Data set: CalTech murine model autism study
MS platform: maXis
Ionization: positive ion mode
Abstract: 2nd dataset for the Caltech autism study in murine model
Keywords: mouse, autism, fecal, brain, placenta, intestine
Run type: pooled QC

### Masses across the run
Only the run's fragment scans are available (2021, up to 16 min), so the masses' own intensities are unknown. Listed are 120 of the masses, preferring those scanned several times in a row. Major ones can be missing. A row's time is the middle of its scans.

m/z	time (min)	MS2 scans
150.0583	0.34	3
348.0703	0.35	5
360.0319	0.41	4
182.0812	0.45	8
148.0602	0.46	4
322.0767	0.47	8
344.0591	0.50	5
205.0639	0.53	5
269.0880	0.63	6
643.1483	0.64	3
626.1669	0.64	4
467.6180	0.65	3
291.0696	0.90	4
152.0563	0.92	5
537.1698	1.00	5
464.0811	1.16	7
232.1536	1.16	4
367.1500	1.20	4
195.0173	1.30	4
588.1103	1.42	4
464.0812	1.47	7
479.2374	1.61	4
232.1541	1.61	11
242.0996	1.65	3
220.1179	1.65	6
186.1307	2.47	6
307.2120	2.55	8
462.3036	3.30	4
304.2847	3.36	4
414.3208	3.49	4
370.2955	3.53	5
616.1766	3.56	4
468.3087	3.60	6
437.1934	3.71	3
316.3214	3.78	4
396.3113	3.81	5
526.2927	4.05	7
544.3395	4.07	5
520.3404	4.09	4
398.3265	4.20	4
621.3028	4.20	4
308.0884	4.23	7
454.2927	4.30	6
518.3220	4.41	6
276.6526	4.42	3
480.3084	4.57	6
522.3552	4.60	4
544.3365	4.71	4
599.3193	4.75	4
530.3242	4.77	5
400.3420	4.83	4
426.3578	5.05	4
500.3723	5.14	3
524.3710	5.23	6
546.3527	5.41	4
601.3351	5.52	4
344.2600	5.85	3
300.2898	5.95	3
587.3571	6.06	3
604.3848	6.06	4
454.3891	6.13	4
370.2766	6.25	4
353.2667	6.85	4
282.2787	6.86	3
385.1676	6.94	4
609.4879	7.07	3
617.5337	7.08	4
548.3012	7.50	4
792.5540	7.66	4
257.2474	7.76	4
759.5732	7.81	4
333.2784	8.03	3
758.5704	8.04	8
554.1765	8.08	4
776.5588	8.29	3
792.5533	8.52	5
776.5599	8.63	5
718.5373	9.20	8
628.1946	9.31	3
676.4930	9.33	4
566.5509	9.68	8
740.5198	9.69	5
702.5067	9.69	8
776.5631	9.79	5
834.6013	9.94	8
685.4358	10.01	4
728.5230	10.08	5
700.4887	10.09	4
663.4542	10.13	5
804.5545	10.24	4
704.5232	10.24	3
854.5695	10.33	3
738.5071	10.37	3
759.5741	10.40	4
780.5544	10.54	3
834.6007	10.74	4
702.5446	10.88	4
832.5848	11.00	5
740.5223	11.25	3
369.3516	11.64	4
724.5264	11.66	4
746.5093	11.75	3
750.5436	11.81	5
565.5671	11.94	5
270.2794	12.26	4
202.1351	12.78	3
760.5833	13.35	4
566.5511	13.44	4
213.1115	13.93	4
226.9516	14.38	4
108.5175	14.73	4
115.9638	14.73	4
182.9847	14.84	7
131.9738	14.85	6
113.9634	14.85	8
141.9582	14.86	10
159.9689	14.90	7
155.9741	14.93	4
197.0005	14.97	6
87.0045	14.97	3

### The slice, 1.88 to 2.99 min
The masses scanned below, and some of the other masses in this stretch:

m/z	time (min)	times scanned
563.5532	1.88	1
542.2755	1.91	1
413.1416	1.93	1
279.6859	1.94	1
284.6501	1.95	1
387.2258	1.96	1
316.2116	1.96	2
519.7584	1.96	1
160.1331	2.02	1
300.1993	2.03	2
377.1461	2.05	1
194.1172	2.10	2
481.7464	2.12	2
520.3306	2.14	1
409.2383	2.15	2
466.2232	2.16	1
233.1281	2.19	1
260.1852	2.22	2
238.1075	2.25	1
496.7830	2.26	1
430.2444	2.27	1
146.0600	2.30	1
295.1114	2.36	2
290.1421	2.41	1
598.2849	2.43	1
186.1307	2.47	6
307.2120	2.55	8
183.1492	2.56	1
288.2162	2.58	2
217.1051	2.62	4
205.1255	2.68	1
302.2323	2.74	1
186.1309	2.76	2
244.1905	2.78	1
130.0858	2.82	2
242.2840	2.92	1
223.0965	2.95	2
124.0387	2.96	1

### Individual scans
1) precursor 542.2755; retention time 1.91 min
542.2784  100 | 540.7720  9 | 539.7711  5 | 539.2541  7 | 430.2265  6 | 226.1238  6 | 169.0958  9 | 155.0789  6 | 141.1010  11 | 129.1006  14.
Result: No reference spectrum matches. No formula scored well.

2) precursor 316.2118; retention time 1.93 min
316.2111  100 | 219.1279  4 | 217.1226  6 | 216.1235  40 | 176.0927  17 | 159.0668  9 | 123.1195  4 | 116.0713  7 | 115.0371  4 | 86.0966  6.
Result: Likely formula C16H29NO5 ([M+H]+, ion C16H30NO5+). Confidence 0.74.
Structure candidates for C16H29NO5 [M+H]+, most likely first:
  COC(=O)CCC(=O)OCCN1C(C)(C)CC(O)CC1(C)C, p=0.43
  C=C(CC(=O)OC)OOCCN1C(C)(C)CC(O)CC1(C)C, p=0.13
  other, p=0.44
Assigned peaks:
  86.0966 C5H12N+
  116.0713 C5H10NO2+
  159.0668 C10H9NO+•
  216.1235 C10H18NO4+ loss of C6H12O
  217.1226 C14H17O2+
  316.2111 C16H30NO5+ precursor

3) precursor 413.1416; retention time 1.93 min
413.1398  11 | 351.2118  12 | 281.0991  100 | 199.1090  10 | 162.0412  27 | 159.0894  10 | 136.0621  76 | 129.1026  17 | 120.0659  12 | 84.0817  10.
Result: Likely N6-Threonylcarbamoyladenosine, CC(O)C(NC(=O)Nc1ncnc2c1ncn2C1OC(CO)C(O)C1O)C(=O)O or a close isomer (C15H20N6O8, [M+H]+). Confidence 0.85.
Structure candidates for C15H20N6O8 [M+H]+, most likely first:
  N6-Threonylcarbamoyladenosine, CC(O)C(NC(=O)Nc1ncnc2c1ncn2C1OC(CO)C(O)C1O)C(=O)O, p=0.37
  CC(O)C(NC(=O)N(c1ncnc2nc[nH]c12)C1OC(CO)C(O)C1O)C(=O)O, p=0.05
  CC(O)C(NC(=O)Nc1ncnc2nc[nH]c12)C(=O)OC1OC(CO)C(O)C1O, p=0.03
  other, p=0.55
Assigned peaks:
  120.0659 C4H10NO3+
  129.1026 C6H13N2O+
  136.0621 C5H6N5+
  162.0412 C6H4N5O+
  281.0991 C10H13N6O4+ loss of C5H8O4
  413.1398 C15H21N6O8+ precursor

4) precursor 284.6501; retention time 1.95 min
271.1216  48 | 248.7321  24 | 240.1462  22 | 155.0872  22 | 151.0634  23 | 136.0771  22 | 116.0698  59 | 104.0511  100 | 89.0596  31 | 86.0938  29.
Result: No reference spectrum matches. No formula scored well.

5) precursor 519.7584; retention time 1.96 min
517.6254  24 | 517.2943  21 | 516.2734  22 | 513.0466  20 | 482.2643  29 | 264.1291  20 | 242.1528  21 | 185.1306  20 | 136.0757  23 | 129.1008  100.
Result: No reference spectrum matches. No formula scored well. Fragments with one fitting formula: 136.0757 C8H10NO+.

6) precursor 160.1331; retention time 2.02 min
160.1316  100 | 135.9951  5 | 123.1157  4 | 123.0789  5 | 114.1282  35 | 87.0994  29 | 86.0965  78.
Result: Ion formula C8H18NO2+; adduct and structure open. Confidence 1.00.
Assigned peaks:
  86.0965 C5H12N+ loss of C3H6O2
  114.1282 C7H16N+ loss of CH2O2
  160.1316 C8H18NO2+ precursor

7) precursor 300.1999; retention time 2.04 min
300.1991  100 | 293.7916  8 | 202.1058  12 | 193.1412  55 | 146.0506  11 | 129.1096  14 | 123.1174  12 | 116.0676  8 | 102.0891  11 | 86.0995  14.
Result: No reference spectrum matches. No formula scored well.

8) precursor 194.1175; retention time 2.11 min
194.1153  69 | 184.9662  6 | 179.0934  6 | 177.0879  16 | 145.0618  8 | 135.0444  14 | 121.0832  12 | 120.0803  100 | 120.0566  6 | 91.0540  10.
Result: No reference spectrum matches. Tentative formulas, best first: C11H16NO2+, score 0.82. Top candidate: [M+H]+ of C11H15NO2. If C11H16NO2+: assigned ions: 135.0444 C8H7O2+, 120.0803 C8H10N+, 91.0540 C7H7+. Neutral losses: C3H9N to 135.0444.

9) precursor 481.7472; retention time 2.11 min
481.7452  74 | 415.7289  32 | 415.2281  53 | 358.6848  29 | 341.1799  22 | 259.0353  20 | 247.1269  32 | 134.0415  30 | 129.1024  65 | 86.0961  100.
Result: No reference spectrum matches. No formula scored well. Fragments with one fitting formula: 129.1024 C6H13N2O+, 86.0961 C5H12N+.

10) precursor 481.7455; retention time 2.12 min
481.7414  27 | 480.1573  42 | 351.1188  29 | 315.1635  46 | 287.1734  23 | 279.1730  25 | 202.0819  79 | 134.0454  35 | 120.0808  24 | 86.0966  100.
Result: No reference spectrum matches. No formula scored well. Fragments with one fitting formula: 120.0808 C8H10N+, 86.0966 C5H12N+.

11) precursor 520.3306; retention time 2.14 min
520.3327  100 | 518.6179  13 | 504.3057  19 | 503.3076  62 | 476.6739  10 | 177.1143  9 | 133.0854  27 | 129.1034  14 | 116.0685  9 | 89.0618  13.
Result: Best ion formula, uncertain: C22H50NO12+. A better scan would help confirm this.

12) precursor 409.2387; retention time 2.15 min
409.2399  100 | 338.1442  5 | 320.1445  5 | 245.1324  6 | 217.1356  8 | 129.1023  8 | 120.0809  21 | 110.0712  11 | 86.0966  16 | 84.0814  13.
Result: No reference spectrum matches. No formula scored well. Fragments with one fitting formula: 129.1023 C6H13N2O+, 120.0809 C8H10N+, 110.0712 C5H8N3+, 86.0966 C5H12N+.

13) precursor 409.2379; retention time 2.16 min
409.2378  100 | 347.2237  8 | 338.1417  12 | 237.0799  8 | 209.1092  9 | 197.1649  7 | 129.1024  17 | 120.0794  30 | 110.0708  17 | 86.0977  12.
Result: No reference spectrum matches. No formula scored well. Fragments with one fitting formula: 129.1024 C6H13N2O+, 110.0708 C5H8N3+.

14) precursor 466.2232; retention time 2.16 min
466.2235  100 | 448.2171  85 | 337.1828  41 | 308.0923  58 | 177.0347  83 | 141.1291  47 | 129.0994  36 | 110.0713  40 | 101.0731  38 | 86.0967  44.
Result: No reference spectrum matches. No formula scored well. Fragments with one fitting formula: 110.0713 C5H8N3+, 86.0967 C5H12N+.

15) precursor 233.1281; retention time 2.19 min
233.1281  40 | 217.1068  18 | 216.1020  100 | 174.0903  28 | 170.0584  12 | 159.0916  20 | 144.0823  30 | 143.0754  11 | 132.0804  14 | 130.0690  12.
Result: Tentatively Tryptophan ethyl ester, CCOC(=O)C(N)Cc1c[nH]c2ccccc12 or a related isomer (C13H16N2O2, [M+H]+). A better scan would help confirm this. Confidence 0.52.
Structure candidates for C13H16N2O2 [M+H]+, most likely first:
  Tryptophan ethyl ester, CCOC(=O)C(N)Cc1c[nH]c2ccccc12, p=0.12
  ethyl 2-amino-3-(1H-indol-4-yl)propanoate, CCOC(=O)C(N)Cc1cccc2[nH]ccc12, p=0.04
  other, p=0.84
Assigned peaks:
  132.0804 C9H10N+ loss of C4H7NO2
  159.0916 C10H11N2+ loss of C3H6O2
  174.0903 C11H12NO+ loss of C2H5NO
  216.1020 C13H14NO2+ loss of NH3
  233.1281 C13H17N2O2+ precursor

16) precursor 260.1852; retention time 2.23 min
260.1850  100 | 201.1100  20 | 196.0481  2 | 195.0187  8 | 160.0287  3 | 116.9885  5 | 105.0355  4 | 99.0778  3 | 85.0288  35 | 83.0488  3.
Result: Ion formula C13H26NO4+; adduct and structure open.

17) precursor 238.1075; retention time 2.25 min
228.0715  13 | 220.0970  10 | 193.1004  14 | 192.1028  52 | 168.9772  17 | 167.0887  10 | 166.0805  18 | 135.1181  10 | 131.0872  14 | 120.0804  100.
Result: Ion formula C12H16NO4+; adduct and structure open. A better scan would help confirm this.

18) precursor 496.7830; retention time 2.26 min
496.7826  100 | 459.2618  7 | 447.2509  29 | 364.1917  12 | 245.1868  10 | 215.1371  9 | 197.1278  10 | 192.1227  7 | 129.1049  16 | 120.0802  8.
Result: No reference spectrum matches. No formula scored well. Fragments with one fitting formula: 120.0802 C8H10N+.

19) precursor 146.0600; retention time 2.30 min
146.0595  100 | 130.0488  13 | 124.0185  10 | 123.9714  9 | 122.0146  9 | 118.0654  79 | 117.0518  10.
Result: Ion formula C9H8NO+; adduct and structure open. Confidence 0.99.
Assigned peaks:
  118.0654 C8H8N+ loss of CO
  146.0595 C9H8NO+ precursor

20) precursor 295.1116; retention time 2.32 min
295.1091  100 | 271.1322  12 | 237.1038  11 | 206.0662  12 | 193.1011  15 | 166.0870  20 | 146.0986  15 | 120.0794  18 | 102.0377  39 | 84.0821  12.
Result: Ion formula C14H19N2O3S+; adduct and structure open. A better scan would help confirm this.

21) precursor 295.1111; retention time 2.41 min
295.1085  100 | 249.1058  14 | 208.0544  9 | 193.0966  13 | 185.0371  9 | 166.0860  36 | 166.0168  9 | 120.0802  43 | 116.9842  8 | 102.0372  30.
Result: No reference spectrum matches. Tentative formulas, best first: C14H19N2O3S+, score 0.83. Top candidate: [M+H]+ of C14H18N2O3S. If C14H19N2O3S+: assigned ions: 249.1058 C13H17N2OS+, 193.0966 C10H13N2O2+, 185.0371 C7H9N2O2S+, 166.0860 C9H12NO2+, 120.0802 C8H10N+, 102.0372 C4H8NS+. Neutral losses: CH2O2 to 249.1058.

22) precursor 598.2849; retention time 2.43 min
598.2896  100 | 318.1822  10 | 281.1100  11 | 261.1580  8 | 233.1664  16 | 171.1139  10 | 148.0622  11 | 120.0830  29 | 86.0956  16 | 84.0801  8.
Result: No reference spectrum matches. No formula scored well. Fragments with one fitting formula: 86.0956 C5H12N+, 84.0801 C5H10N+.

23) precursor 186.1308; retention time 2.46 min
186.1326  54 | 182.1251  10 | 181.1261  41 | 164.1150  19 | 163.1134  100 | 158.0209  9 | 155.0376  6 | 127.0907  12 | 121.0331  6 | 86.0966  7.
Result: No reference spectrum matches. No formula scored well. Fragments with one fitting formula: 86.0966 C5H12N+.

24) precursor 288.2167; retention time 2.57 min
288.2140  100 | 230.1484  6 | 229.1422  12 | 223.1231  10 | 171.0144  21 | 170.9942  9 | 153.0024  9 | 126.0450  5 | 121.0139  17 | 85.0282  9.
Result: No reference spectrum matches. No formula scored well. Neutral losses: C3H9N to 229.1422. Fragments with one fitting formula: 85.0282 C4H5O2+.

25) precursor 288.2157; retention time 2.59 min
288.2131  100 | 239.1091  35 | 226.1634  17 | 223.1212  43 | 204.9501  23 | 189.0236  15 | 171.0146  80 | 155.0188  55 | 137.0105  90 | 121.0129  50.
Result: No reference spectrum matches. No formula scored well.

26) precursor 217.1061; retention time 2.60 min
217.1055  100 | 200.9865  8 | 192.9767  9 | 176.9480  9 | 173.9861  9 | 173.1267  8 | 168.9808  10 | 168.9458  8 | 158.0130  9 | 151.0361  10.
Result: Best ion formula, uncertain: C9H14N4NaO+. A better scan would help confirm this.

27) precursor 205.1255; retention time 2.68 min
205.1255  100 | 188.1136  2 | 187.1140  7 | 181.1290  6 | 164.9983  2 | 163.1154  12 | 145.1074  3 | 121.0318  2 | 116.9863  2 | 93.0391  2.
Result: Best ion formula, uncertain: C10H21O2S+.

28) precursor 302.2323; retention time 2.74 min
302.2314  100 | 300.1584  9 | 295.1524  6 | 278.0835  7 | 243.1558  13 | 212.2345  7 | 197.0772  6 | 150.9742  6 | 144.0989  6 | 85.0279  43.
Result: Best ion formula, uncertain: C16H32NO4+.

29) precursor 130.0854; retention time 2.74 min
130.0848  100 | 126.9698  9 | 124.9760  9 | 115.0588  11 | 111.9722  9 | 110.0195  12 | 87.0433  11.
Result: Best ion formula, uncertain: C6H12NO2+. A better scan would help confirm this.

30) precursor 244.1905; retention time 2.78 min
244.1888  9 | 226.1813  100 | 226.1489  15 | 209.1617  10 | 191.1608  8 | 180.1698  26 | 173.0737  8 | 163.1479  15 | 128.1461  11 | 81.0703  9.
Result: Ion formula C13H26NO3+; adduct and structure open.

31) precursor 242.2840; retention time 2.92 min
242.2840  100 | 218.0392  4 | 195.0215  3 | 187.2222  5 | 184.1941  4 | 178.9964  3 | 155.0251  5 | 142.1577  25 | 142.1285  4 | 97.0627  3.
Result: Best ion formula, uncertain: C16H36N+.

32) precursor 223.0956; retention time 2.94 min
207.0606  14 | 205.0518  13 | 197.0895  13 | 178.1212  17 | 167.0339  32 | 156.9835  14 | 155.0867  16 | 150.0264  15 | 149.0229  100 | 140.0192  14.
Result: Best ion formula, uncertain: C12H15O4+. Some main peaks are unassigned, so the spectrum may be mixed.

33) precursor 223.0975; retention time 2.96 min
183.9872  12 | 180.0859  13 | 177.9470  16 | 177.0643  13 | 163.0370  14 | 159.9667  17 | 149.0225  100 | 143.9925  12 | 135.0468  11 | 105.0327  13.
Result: Ion formula C12H15O4+; adduct and structure open. A better scan would help confirm this.

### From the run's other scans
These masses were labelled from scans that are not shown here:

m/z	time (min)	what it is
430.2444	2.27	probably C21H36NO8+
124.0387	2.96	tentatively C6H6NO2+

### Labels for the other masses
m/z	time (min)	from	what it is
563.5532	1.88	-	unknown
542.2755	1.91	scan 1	unknown
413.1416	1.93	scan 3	likely N6-Threonylcarbamoyladenosine or an isomer, C15H20N6O8 [M+H]+
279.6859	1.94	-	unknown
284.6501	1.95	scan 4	unknown
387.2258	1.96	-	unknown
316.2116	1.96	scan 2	probably C16H29NO5 [M+H]+
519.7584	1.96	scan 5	unknown
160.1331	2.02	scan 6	C8H18NO2+
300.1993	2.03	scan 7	unknown
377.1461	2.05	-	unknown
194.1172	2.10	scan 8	unknown
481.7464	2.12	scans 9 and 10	unknown
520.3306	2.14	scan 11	tentatively C22H50NO12+
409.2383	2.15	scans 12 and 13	unknown
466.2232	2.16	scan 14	unknown
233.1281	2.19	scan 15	tentatively Tryptophan ethyl ester or an isomer, C13H16N2O2 [M+H]+
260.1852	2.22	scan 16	probably C13H26NO4+
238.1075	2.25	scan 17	probably C12H16NO4+
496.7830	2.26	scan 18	unknown
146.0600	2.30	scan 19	C9H8NO+
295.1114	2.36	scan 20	probably C14H19N2O3S+
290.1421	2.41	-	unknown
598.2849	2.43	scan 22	unknown
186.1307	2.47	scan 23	unknown
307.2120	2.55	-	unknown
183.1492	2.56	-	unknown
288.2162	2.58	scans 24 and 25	unknown
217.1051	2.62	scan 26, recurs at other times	tentatively C9H14N4NaO+ (perhaps background, or a peak's tail)
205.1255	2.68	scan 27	tentatively C10H21O2S+
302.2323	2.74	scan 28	tentatively C16H32NO4+
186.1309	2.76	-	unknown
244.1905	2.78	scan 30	probably C13H26NO3+
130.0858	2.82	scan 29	tentatively C6H12NO2+
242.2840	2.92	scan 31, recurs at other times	tentatively C16H36N+ (perhaps background, or a peak's tail)
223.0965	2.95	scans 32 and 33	tentatively C12H15O4+ (the spectrum may be mixed)